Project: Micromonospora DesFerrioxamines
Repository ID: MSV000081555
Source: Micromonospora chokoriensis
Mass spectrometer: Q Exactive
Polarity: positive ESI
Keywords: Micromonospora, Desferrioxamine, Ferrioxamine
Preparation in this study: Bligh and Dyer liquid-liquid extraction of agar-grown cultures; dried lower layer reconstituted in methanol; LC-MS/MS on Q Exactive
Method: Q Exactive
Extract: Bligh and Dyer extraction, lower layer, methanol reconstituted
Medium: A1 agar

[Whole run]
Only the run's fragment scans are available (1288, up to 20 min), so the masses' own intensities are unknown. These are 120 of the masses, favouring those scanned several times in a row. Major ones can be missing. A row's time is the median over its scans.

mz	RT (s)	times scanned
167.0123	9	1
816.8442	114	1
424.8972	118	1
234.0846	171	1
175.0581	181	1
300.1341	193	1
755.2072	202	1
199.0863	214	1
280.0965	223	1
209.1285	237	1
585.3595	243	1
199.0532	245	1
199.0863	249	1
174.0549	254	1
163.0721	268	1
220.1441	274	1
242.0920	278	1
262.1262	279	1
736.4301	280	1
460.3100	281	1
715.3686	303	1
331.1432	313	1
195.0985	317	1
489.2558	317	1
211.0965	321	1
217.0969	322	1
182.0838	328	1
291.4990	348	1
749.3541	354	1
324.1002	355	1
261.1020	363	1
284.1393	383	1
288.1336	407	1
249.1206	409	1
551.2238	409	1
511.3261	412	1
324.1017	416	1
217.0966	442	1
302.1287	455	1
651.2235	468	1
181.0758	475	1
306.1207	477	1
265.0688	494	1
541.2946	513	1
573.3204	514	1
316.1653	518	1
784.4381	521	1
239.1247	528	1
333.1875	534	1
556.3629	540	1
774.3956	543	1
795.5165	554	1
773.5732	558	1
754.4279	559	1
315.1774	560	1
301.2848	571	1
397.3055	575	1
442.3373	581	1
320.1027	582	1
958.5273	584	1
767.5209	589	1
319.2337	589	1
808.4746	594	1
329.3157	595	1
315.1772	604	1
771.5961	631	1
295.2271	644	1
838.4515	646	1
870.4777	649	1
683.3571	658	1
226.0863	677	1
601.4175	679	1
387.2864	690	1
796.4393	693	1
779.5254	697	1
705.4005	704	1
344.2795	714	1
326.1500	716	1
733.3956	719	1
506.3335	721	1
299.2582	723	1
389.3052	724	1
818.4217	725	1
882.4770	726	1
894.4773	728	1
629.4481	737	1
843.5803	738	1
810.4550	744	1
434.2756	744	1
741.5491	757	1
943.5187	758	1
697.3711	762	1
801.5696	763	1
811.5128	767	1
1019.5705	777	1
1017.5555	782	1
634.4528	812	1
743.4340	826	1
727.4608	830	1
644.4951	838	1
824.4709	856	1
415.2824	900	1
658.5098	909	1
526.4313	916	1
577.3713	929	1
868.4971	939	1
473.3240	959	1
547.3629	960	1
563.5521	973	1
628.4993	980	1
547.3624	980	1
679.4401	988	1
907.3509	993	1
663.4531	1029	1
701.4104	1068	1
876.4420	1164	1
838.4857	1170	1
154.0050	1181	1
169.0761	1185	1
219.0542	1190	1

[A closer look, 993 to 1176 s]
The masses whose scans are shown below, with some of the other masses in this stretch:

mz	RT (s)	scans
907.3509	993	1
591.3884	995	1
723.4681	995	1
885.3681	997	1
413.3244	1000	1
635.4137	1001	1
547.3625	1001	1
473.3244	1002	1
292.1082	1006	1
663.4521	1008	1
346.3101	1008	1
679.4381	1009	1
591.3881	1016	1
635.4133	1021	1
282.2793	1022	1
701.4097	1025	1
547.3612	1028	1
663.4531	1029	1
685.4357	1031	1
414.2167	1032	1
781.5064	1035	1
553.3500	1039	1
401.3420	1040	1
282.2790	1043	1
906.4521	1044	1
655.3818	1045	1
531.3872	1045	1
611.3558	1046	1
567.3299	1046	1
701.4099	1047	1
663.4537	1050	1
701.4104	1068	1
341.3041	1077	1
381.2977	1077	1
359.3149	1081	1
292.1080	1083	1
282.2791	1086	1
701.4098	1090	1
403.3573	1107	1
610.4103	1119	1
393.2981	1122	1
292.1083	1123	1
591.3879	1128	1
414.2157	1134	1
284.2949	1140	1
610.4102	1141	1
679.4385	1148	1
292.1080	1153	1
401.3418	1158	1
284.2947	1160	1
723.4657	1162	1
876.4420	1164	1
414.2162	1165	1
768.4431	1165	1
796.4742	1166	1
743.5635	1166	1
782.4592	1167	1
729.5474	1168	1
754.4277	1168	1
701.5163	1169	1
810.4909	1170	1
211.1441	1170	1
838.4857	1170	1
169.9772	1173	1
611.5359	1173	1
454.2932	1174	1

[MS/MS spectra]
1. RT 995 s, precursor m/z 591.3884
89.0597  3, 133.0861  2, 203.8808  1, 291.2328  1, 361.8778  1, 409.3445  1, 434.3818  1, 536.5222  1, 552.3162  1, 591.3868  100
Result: Best ion formula, uncertain: C34H55O8+. Estimated probability 0.76.
Peak assignments: m/z 591.3868 C34H55O8+ (precursor) | m/z 409.3445 C29H45O+ | m/z 291.2328 C19H31O2+

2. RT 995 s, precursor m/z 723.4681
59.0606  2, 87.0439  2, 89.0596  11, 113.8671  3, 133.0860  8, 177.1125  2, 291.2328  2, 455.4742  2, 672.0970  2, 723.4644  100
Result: Low-mass fragments fit 133.0860 C6H13O3+, 89.0596 C4H9O2+, 87.0439 C4H7O2+, 59.0606 C2H7N2+.

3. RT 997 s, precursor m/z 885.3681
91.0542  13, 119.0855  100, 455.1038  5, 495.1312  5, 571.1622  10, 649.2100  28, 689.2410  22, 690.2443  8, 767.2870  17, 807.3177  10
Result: Low-mass fragments fit 119.0855 C9H11+, 91.0542 C7H7+.

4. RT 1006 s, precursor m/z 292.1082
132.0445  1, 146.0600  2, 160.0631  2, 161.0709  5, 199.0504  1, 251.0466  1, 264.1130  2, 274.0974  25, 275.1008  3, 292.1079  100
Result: C17H14N3O2+; most likely C17H13N3O2 as [M+H]+. No structure assigned. Estimated probability 0.95.
Peak assignments: m/z 292.1079 C17H14N3O2+ (precursor) | m/z 274.0974 C17H12N3O+ loss of H2O | m/z 264.1130 C16H14N3O+ loss of CO | m/z 161.0709 C9H9N2O+ | m/z 146.0600 C9H8NO+ | m/z 132.0445 C8H6NO+
Structure candidates for C17H13N3O2 [M+H]+, most likely first: O=C1Nc2ccccc2C1Cc1nc2ccccc2c(=O)[nH]1 (in silico), p=0.16 | O=c1c2ccccc2nc2n1C1Nc3ccccc3C1(O)C2, p=0.05 | other, p=0.79

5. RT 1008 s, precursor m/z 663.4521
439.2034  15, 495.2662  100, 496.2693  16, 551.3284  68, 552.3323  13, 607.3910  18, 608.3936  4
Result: Likely Tris(2,4-di-tert-butylphenyl)phosphate, CC(C)(C)c1ccc(OP(=O)(Oc2ccc(C(C)(C)C)cc2C(C)(C)C)Oc2ccc(C(C)(C)C)cc2C(C)(C)C)c(C(C)(C)C)c1 (C42H63O4P, [M+H]+). Estimated probability 0.83.
Peak assignments: m/z 607.3910 C38H56O4P+ loss of C4H8 | m/z 551.3284 C34H48O4P+ | m/z 495.2662 C30H40O4P+ | m/z 439.2034 C26H32O4P+
Structure candidates for C42H63O4P [M+H]+, most likely first: Tris(2,4-di-tert-butylphenyl)phosphate, CC(C)(C)c1ccc(OP(=O)(Oc2ccc(C(C)(C)C)cc2C(C)(C)C)Oc2ccc(C(C)(C)C)cc2C(C)(C)C)c(C(C)(C)C)c1, p=0.83 | other, p=0.17

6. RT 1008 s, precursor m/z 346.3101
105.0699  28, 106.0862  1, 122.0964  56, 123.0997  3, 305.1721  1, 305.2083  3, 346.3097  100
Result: C23H40NO+; most likely C23H39NO as [M+H]+. No structure assigned. Estimated probability 0.96.
Peak assignments: m/z 346.3097 C23H40NO+ (precursor) | m/z 122.0964 C8H12N+ | m/z 105.0699 C8H9+
Structure candidates for C23H39NO [M+H]+, most likely first: N-(2-phenylethyl)pentadecanamide, CCCCCCCCCCCCCCC(=O)NCCc1ccccc1, p=0.05 | other, p=0.95

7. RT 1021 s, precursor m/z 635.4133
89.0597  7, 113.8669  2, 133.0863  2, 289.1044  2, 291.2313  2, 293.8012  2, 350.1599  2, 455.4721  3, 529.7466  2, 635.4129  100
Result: Low-mass fragments fit 133.0863 C6H13O3+, 89.0597 C4H9O2+.

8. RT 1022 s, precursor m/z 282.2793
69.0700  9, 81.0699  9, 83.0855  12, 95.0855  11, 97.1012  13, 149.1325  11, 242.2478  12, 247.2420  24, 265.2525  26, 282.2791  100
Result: A weak lead: FA 18:1 amide, C18H35NO, [M+H]+. Estimated probability 0.51.
Peak assignments: m/z 282.2791 C18H36NO+ (precursor) | m/z 265.2525 C18H33O+ loss of NH3 | m/z 247.2420 C18H31+ loss of H2O + NH3 | m/z 242.2478 C15H32NO+ loss of C3H4 | m/z 149.1325 C11H17+ | m/z 97.1012 C7H13+ | m/z 95.0855 C7H11+ | m/z 83.0855 C6H11+ | m/z 81.0699 C6H9+ | m/z 69.0700 C5H9+

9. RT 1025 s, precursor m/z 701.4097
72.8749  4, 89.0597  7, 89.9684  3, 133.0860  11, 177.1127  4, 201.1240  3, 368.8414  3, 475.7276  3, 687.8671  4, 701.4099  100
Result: Best ion formula, uncertain: C42H63KO4P+. Another ion of the same compound would help confirm this.

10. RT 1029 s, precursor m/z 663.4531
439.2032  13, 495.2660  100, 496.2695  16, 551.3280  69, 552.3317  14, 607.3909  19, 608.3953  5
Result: C42H63O4P, seen as [M+H]+. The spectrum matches Tris(2,4-di-tert-butylphenyl)phosphate, CC(C)(C)c1ccc(OP(=O)(Oc2ccc(C(C)(C)C)cc2C(C)(C)C)Oc2ccc(C(C)(C)C)cc2C(C)(C)C)c(C(C)(C)C)c1 (MSI level 2). Stereochemistry is not determined.
Peak assignments: m/z 607.3909 C38H56O4P+ loss of C4H8 | m/z 551.3280 C34H48O4P+ | m/z 495.2660 C30H40O4P+ | m/z 439.2032 C26H32O4P+

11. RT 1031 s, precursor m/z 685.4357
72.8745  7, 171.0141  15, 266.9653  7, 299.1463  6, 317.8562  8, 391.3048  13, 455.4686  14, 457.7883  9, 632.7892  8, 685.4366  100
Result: Comes out with scan 10, and the two masses fit one molecule, C42H63O4P, as [M+H]+ there and [M+Na]+ here. That would make the ion C42H63NaO4P+.

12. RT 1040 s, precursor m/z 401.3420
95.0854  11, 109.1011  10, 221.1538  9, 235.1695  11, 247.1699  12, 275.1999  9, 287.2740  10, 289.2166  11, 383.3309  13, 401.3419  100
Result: Best ion formula, uncertain: C27H45O2+. Estimated probability 0.35.
Peak assignments: m/z 401.3419 C27H45O2+ (precursor) | m/z 383.3309 C27H43O+ loss of H2O | m/z 289.2166 C19H29O2+ | m/z 287.2740 C21H35+ | m/z 275.1999 C18H27O2+ | m/z 247.1699 C16H23O2+ | m/z 235.1695 C15H23O2+ | m/z 221.1538 C14H21O2+ | m/z 109.1011 C8H13+ | m/z 95.0854 C7H11+

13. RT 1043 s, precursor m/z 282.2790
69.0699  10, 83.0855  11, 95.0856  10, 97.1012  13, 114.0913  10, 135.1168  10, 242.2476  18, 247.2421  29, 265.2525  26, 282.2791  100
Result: A weak lead: FA 18:1 amide, C18H35NO, [M+H]+. Estimated probability 0.50.
Peak assignments: m/z 282.2791 C18H36NO+ (precursor) | m/z 265.2525 C18H33O+ loss of NH3 | m/z 247.2421 C18H31+ loss of H2O + NH3 | m/z 242.2476 C15H32NO+ loss of C3H4 | m/z 135.1168 C10H15+ | m/z 114.0913 C6H12NO+ | m/z 97.1012 C7H13+ | m/z 95.0856 C7H11+ | m/z 83.0855 C6H11+ | m/z 69.0699 C5H9+

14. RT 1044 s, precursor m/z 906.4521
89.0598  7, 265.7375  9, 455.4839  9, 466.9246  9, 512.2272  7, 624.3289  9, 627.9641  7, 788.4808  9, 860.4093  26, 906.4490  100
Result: Neutral losses: C2H6O to 860.4093. Low-mass fragments fit 89.0598 C4H9O2+.

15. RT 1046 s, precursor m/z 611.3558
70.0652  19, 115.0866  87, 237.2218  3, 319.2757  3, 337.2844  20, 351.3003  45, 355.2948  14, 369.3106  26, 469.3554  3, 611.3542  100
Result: Low-mass fragments fit 115.0866 C5H11N2O+, 70.0652 C4H8N+.

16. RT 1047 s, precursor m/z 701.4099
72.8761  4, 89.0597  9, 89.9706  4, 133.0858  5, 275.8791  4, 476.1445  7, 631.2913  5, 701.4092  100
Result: Best ion formula, uncertain: C42H63KO4P+. Another ion of the same compound would help confirm this.

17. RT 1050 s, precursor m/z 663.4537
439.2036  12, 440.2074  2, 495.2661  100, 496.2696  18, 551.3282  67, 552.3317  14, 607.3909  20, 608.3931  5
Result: Likely Tris(2,4-di-tert-butylphenyl)phosphate, CC(C)(C)c1ccc(OP(=O)(Oc2ccc(C(C)(C)C)cc2C(C)(C)C)Oc2ccc(C(C)(C)C)cc2C(C)(C)C)c(C(C)(C)C)c1 (C42H63O4P, [M+H]+). Estimated probability 0.84. Likely class: Organic phosphoric acids and derivatives.
Peak assignments: m/z 607.3909 C38H56O4P+ loss of C4H8 | m/z 551.3282 C34H48O4P+ | m/z 495.2661 C30H40O4P+ | m/z 439.2036 C26H32O4P+
Structure candidates for C42H63O4P [M+H]+, most likely first: Tris(2,4-di-tert-butylphenyl)phosphate, CC(C)(C)c1ccc(OP(=O)(Oc2ccc(C(C)(C)C)cc2C(C)(C)C)Oc2ccc(C(C)(C)C)cc2C(C)(C)C)c(C(C)(C)C)c1, p=0.84 | other, p=0.16

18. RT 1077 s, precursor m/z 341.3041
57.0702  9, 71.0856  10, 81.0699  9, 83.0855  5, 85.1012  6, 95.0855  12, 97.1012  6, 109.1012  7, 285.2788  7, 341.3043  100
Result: Probably MG 18:0, C21H42O4, as [M+H-H2O]+. Estimated probability 0.80.
Peak assignments: m/z 341.3043 C21H41O3+ (precursor) | m/z 285.2788 C18H37O2+ loss of C3H4O | m/z 109.1012 C8H13+ | m/z 97.1012 C7H13+ | m/z 95.0855 C7H11+ | m/z 85.1012 C6H13+ | m/z 83.0855 C6H11+ | m/z 81.0699 C6H9+ | m/z 71.0856 C5H11+ | m/z 57.0702 C4H9+

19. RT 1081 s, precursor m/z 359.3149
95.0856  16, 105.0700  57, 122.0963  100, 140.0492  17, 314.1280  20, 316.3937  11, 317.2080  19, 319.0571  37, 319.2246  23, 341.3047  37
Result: Neutral losses: H2O to 341.3047. Low-mass fragments fit 122.0963 C8H12N+, 105.0700 C8H9+, 95.0856 C7H11+.

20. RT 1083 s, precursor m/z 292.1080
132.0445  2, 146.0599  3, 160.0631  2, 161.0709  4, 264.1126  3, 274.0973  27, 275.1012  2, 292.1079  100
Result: C17H14N3O2+; most likely C17H13N3O2 as [M+H]+. No structure assigned. Estimated probability 0.95. Likely class: Diazanaphthalenes.
Peak assignments: m/z 292.1079 C17H14N3O2+ (precursor) | m/z 274.0973 C17H12N3O+ loss of H2O | m/z 264.1126 C16H14N3O+ loss of CO | m/z 161.0709 C9H9N2O+ | m/z 146.0599 C9H8NO+ | m/z 132.0445 C8H6NO+
Structure candidates for C17H13N3O2 [M+H]+, most likely first: O=C1Nc2ccccc2C1Cc1nc2ccccc2c(=O)[nH]1 (in silico), p=0.16 | O=c1c2ccccc2nc2n1C1Nc3ccccc3C1(O)C2, p=0.05 | other, p=0.79

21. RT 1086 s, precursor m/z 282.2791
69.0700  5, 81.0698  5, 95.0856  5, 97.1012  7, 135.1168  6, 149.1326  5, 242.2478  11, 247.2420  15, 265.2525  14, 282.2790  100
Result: A weak lead: FA 18:1 amide, C18H35NO, [M+H]+. Estimated probability 0.51.
Peak assignments: m/z 282.2790 C18H36NO+ (precursor) | m/z 265.2525 C18H33O+ loss of NH3 | m/z 247.2420 C18H31+ loss of H2O + NH3 | m/z 242.2478 C15H32NO+ loss of C3H4 | m/z 149.1326 C11H17+ | m/z 135.1168 C10H15+ | m/z 97.1012 C7H13+ | m/z 95.0856 C7H11+ | m/z 81.0698 C6H9+ | m/z 69.0700 C5H9+

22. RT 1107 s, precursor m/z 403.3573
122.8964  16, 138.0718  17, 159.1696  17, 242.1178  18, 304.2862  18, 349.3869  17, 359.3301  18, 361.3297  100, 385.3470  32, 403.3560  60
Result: Best ion formula, uncertain: C27H47O2+.

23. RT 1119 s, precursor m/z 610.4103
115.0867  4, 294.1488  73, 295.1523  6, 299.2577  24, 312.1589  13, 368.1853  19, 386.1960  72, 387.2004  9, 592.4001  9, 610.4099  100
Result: Neutral losses: H2O to 592.4001. Low-mass fragments fit 115.0867 C5H11N2O+.

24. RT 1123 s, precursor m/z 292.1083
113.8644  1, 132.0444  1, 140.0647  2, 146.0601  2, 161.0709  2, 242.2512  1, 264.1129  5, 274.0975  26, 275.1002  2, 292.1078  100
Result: Tentative formulas, best first: C17H14N3O2+ 0.80. The first would be C17H13N3O2 as [M+H]+. Under C17H14N3O2+: peaks explained: 274.0975 C17H12N3O+, 264.1129 C16H14N3O+, 161.0709 C9H9N2O+, 146.0601 C9H8NO+, 132.0444 C8H6NO+. Neutral losses: H2O to 274.0975, CO to 264.1129.

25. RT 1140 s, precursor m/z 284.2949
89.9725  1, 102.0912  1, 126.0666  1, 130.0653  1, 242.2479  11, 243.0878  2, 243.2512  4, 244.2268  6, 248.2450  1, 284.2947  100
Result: C18H38NO+; most likely C18H37NO as [M+H]+. No structure assigned.

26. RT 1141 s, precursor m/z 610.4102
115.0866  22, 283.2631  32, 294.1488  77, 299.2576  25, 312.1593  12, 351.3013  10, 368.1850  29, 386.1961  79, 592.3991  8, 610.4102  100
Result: Neutral losses: H2O to 592.3991. Low-mass fragments fit 115.0866 C5H11N2O+.

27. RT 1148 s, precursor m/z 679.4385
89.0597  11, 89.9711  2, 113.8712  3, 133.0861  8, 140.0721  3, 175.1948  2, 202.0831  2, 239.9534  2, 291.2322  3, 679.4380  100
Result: Low-mass fragments fit 133.0861 C6H13O3+, 89.0597 C4H9O2+.

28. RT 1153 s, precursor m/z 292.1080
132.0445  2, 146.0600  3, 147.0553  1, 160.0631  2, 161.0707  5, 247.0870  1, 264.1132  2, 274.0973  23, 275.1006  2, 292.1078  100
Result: C17H14N3O2+; most likely C17H13N3O2 as [M+H]+. No structure assigned. Estimated probability 0.96.
Peak assignments: m/z 292.1078 C17H14N3O2+ (precursor) | m/z 274.0973 C17H12N3O+ loss of H2O | m/z 264.1132 C16H14N3O+ loss of CO | m/z 161.0707 C9H9N2O+ | m/z 146.0600 C9H8NO+ | m/z 132.0445 C8H6NO+
Structure candidates for C17H13N3O2 [M+H]+, most likely first: O=C1Nc2ccccc2C1Cc1nc2ccccc2c(=O)[nH]1 (in silico), p=0.16 | O=c1c2ccccc2nc2n1C1Nc3ccccc3C1(O)C2, p=0.05 | other, p=0.79

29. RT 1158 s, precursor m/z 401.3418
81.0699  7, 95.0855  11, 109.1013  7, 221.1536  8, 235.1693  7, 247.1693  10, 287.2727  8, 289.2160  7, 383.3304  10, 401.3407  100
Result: Formula only (level 4): ion C27H45O2+; adduct uncertain.
Peak assignments: m/z 401.3407 C27H45O2+ (precursor) | m/z 383.3304 C27H43O+ loss of H2O | m/z 289.2160 C19H29O2+ | m/z 287.2727 C21H35+ | m/z 247.1693 C16H23O2+ | m/z 235.1693 C15H23O2+ | m/z 221.1536 C14H21O2+ | m/z 109.1013 C8H13+ | m/z 95.0855 C7H11+ | m/z 81.0699 C6H9+

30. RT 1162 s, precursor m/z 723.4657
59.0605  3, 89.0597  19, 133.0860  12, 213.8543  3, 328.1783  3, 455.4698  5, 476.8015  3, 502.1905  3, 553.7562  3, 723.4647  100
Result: Low-mass fragments fit 133.0860 C6H13O3+, 89.0597 C4H9O2+, 59.0605 C2H7N2+.

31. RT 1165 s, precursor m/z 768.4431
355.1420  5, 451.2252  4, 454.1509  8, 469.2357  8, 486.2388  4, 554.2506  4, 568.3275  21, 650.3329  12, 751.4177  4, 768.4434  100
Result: Neutral losses: NH3 to 751.4177.

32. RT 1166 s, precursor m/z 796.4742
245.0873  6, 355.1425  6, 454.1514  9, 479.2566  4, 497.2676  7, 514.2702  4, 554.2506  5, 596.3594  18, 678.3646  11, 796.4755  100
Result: No confident match or formula.

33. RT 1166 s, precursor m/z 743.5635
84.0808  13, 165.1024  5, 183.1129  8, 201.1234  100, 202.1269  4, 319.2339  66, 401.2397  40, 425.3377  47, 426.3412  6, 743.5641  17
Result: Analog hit: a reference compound | CCCCCCCCCCCCCC(=O)N(O)CCCCCNC(=O)CCC(=O)N(O)CCCCCNC(=O)CCC(=O)N(O)CCCCCN | [M+H]+ | delta +14.0157 | +CH2. Likely C38H74N6O8, observed as [M+H]+. Most simply one more CH2 (methylated form or homolog), position undetermined. The formula is firmer than the structure.
Peak assignments: m/z 743.5641 C38H75N6O8+ (precursor) | m/z 425.3377 C24H45N2O4+ | m/z 401.2397 C18H33N4O6+ | m/z 201.1234 C9H17N2O3+ | m/z 183.1129 C9H15N2O2+ | m/z 165.1024 C9H13N2O+

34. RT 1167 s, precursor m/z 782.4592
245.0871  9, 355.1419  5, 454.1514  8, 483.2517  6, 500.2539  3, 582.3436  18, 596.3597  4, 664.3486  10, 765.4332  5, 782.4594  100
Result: Neutral losses: NH3 to 765.4332.

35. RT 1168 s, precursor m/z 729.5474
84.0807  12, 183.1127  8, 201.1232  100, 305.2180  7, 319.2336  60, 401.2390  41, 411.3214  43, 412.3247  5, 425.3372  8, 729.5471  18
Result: [M+H]+ of C37H72N6O8; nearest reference CCCCCCCCCCCCCC(=O)N(O)CCCCCNC(=O)CCC(=O)N(O)CCCCCNC(=O)CCC(=O)N(O)CCCCCN, or a close isomer. The spectrum does not place double bonds or branches.
Peak assignments: m/z 729.5471 C37H73N6O8+ (precursor) | m/z 411.3214 C23H43N2O4+ | m/z 401.2390 C18H33N4O6+ | m/z 201.1232 C9H17N2O3+ | m/z 183.1127 C9H15N2O2+

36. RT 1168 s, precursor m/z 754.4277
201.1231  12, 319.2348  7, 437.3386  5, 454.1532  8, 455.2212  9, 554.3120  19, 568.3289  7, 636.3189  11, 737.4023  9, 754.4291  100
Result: Tentative formulas, best first: C42H64N3O5S2+ 0.11. Neutral losses: NH3 to 737.4023.

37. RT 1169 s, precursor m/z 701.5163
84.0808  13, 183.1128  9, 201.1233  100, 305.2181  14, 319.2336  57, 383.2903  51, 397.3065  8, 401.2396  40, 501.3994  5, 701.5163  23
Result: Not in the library, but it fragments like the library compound (CCCCCCCCCCCCCC(=O)N(O)CCCCCNC(=O)CCC(=O)N(O)CCCCCNC(=O)CCC(=O)N(O)CCCCCN) offset by -28.0313 = -C2H4. So [M+H]+ of C35H68N6O8. Most simply C2H4 fewer (chain two carbons shorter), position undetermined. The link is tentative.
Peak assignments: m/z 701.5163 C35H69N6O8+ (precursor) | m/z 401.2396 C18H33N4O6+ | m/z 201.1233 C9H17N2O3+ | m/z 183.1128 C9H15N2O2+

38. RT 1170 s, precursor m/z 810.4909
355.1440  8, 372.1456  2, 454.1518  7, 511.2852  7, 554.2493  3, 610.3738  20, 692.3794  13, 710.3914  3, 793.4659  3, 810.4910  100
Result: Neutral losses: NH3 to 793.4659.

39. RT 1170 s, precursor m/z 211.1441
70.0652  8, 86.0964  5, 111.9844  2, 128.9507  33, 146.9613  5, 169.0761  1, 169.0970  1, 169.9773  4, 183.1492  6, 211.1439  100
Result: Ion formula C11H19N2O2+; adduct and structure open.

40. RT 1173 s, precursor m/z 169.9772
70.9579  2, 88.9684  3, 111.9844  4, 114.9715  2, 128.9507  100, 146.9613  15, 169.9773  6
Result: Likely inorganic or metal-containing ion. Estimated probability 0.80.

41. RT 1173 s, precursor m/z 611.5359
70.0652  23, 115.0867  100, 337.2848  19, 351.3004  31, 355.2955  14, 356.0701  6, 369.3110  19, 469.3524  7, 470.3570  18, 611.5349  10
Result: C36H71N2O5+; most likely C36H70N2O5 as [M+H]+. No structure assigned. Estimated probability 0.98. Likely class: Carboxylic acids and derivatives.
Peak assignments: m/z 611.5349 C36H71N2O5+ (precursor) | m/z 369.3110 C21H41N2O3+ | m/z 355.2955 C20H39N2O3+ | m/z 351.3004 C21H39N2O2+ | m/z 337.2848 C20H37N2O2+ | m/z 115.0867 C5H11N2O+ | m/z 70.0652 C4H8N+
Structure candidates for C36H70N2O5 [M+H]+, most likely first: CCCCCCCCCCCCCCCC(=O)OC(CCCCCCC)CCCCCCC(=O)NC(CCCN)C(=O)O, p=0.09 | CCCCCCCCCCCCCC(CC(=O)NC(CCCN)C(=O)O)OC(=O)CCCCCCCCCCCC(C)C (in silico), p=0.04 | other, p=0.87

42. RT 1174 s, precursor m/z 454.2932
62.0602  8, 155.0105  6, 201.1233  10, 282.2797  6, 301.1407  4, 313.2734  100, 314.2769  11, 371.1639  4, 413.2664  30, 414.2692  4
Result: Ion formula C21H45NO7P+; adduct and structure open. Estimated probability 0.99.
Peak assignments: m/z 413.2664 C19H42O7P+ loss of C2H3N | m/z 313.2734 C19H37O3+ | m/z 301.1407 C11H26O7P+ | m/z 282.2797 C18H36NO+ | m/z 155.0105 C3H8O5P+ | m/z 62.0602 C2H8NO+

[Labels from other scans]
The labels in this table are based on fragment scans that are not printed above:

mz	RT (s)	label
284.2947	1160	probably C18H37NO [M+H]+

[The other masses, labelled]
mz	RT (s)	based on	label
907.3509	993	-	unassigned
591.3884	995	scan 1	tentatively C34H55O8+
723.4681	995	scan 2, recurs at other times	unassigned (perhaps background, or a peak's tail)
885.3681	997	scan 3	unassigned
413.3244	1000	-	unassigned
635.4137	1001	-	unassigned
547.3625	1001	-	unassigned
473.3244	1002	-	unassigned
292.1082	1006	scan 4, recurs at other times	probably C17H13N3O2 [M+H]+ (perhaps background, or a peak's tail)
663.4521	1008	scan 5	likely Tris(2,4-di-tert-butylphenyl)phosphate, C42H63O4P [M+H]+, usually a lab contaminant
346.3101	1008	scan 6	probably C23H39NO [M+H]+
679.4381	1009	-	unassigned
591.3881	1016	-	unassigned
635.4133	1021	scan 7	unassigned
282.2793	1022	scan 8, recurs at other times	tentatively FA 18:1 amide, C18H35NO [M+H]+, usually a lab contaminant (perhaps background, or a peak's tail)
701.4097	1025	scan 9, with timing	probably [M+K]+ of the molecule that gives 663.4531 (putatively Tris(2,4-di-tert-butylphenyl)phosphate), usually a lab contaminant
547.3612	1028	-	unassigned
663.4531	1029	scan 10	putatively Tris(2,4-di-tert-butylphenyl)phosphate, C42H63O4P [M+H]+, usually a lab contaminant
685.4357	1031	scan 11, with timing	probably [M+Na]+ of the molecule that gives 663.4531 (putatively Tris(2,4-di-tert-butylphenyl)phosphate), usually a lab contaminant
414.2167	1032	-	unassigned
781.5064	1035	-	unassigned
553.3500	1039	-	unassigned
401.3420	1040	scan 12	tentatively C27H45O2+
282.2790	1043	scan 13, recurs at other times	tentatively FA 18:1 amide, C18H35NO [M+H]+, usually a lab contaminant (perhaps background, or a peak's tail)
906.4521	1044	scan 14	unassigned
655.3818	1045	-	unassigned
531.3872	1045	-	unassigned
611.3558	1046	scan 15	unassigned
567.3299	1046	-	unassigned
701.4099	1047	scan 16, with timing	probably [M+K]+ of the molecule that gives 663.4537 (likely Tris(2,4-di-tert-butylphenyl)phosphate), usually a lab contaminant
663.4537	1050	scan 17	likely Tris(2,4-di-tert-butylphenyl)phosphate, C42H63O4P [M+H]+, usually a lab contaminant
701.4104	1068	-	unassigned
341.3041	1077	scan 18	likely MG 18:0, C21H42O4 [M+H-H2O]+
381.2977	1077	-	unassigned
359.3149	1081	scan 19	unassigned
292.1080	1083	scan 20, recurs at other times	probably C17H13N3O2 [M+H]+ (perhaps background, or a peak's tail)
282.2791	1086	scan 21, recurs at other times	tentatively FA 18:1 amide, C18H35NO [M+H]+, usually a lab contaminant (perhaps background, or a peak's tail)
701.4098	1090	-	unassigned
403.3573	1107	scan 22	tentatively C27H47O2+
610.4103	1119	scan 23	unassigned
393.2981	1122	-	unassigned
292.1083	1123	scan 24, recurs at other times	unassigned (perhaps background, or a peak's tail)
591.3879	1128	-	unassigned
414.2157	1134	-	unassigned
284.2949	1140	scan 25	probably C18H37NO [M+H]+
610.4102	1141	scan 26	unassigned
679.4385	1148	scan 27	unassigned
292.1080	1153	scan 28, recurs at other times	probably C17H13N3O2 [M+H]+ (perhaps background, or a peak's tail)
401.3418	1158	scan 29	C27H45O2+
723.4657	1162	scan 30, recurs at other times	unassigned (perhaps background, or a peak's tail)
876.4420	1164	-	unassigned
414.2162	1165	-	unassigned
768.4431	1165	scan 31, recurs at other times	unassigned (perhaps background, or a peak's tail)
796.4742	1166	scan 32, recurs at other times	unassigned (perhaps background, or a peak's tail)
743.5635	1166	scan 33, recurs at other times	probably C38H74N6O8 [M+H]+ (perhaps background, or a peak's tail)
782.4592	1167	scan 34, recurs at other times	unassigned (perhaps background, or a peak's tail)
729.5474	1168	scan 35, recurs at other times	tentatively CCCCCCCCCCCCCC(=O)N(O)CCCCCNC(=O)CCC(=O)N(O)CCCCCNC(=O)CCC(=O)N(O)CCCCCN or an isomer, C37H72N6O8 [M+H]+ (perhaps background, or a peak's tail)
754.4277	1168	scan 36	unassigned
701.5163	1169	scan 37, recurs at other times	probably C35H68N6O8 [M+H]+ (perhaps background, or a peak's tail)
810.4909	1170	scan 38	unassigned
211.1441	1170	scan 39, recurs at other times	probably C11H19N2O2+ (perhaps background, or a peak's tail)
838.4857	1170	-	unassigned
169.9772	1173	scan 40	probably an inorganic or metal-containing ion
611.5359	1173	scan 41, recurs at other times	probably C36H70N2O5 [M+H]+ (perhaps background, or a peak's tail)
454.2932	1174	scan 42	C21H45NO7P+

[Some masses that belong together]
- At 1029 s, 3 masses probably come from one molecule, putatively Tris(2,4-di-tert-butylphenyl)phosphate (C42H63O4P), usually a lab contaminant: 663.4531 [M+H]+, 685.4357 [M+Na]+ and 701.4097 [M+K]+.
- At 1050 s, 2 masses probably come from one molecule, likely Tris(2,4-di-tert-butylphenyl)phosphate (C42H63O4P), usually a lab contaminant: 663.4537 [M+H]+ and 701.4099 [M+K]+.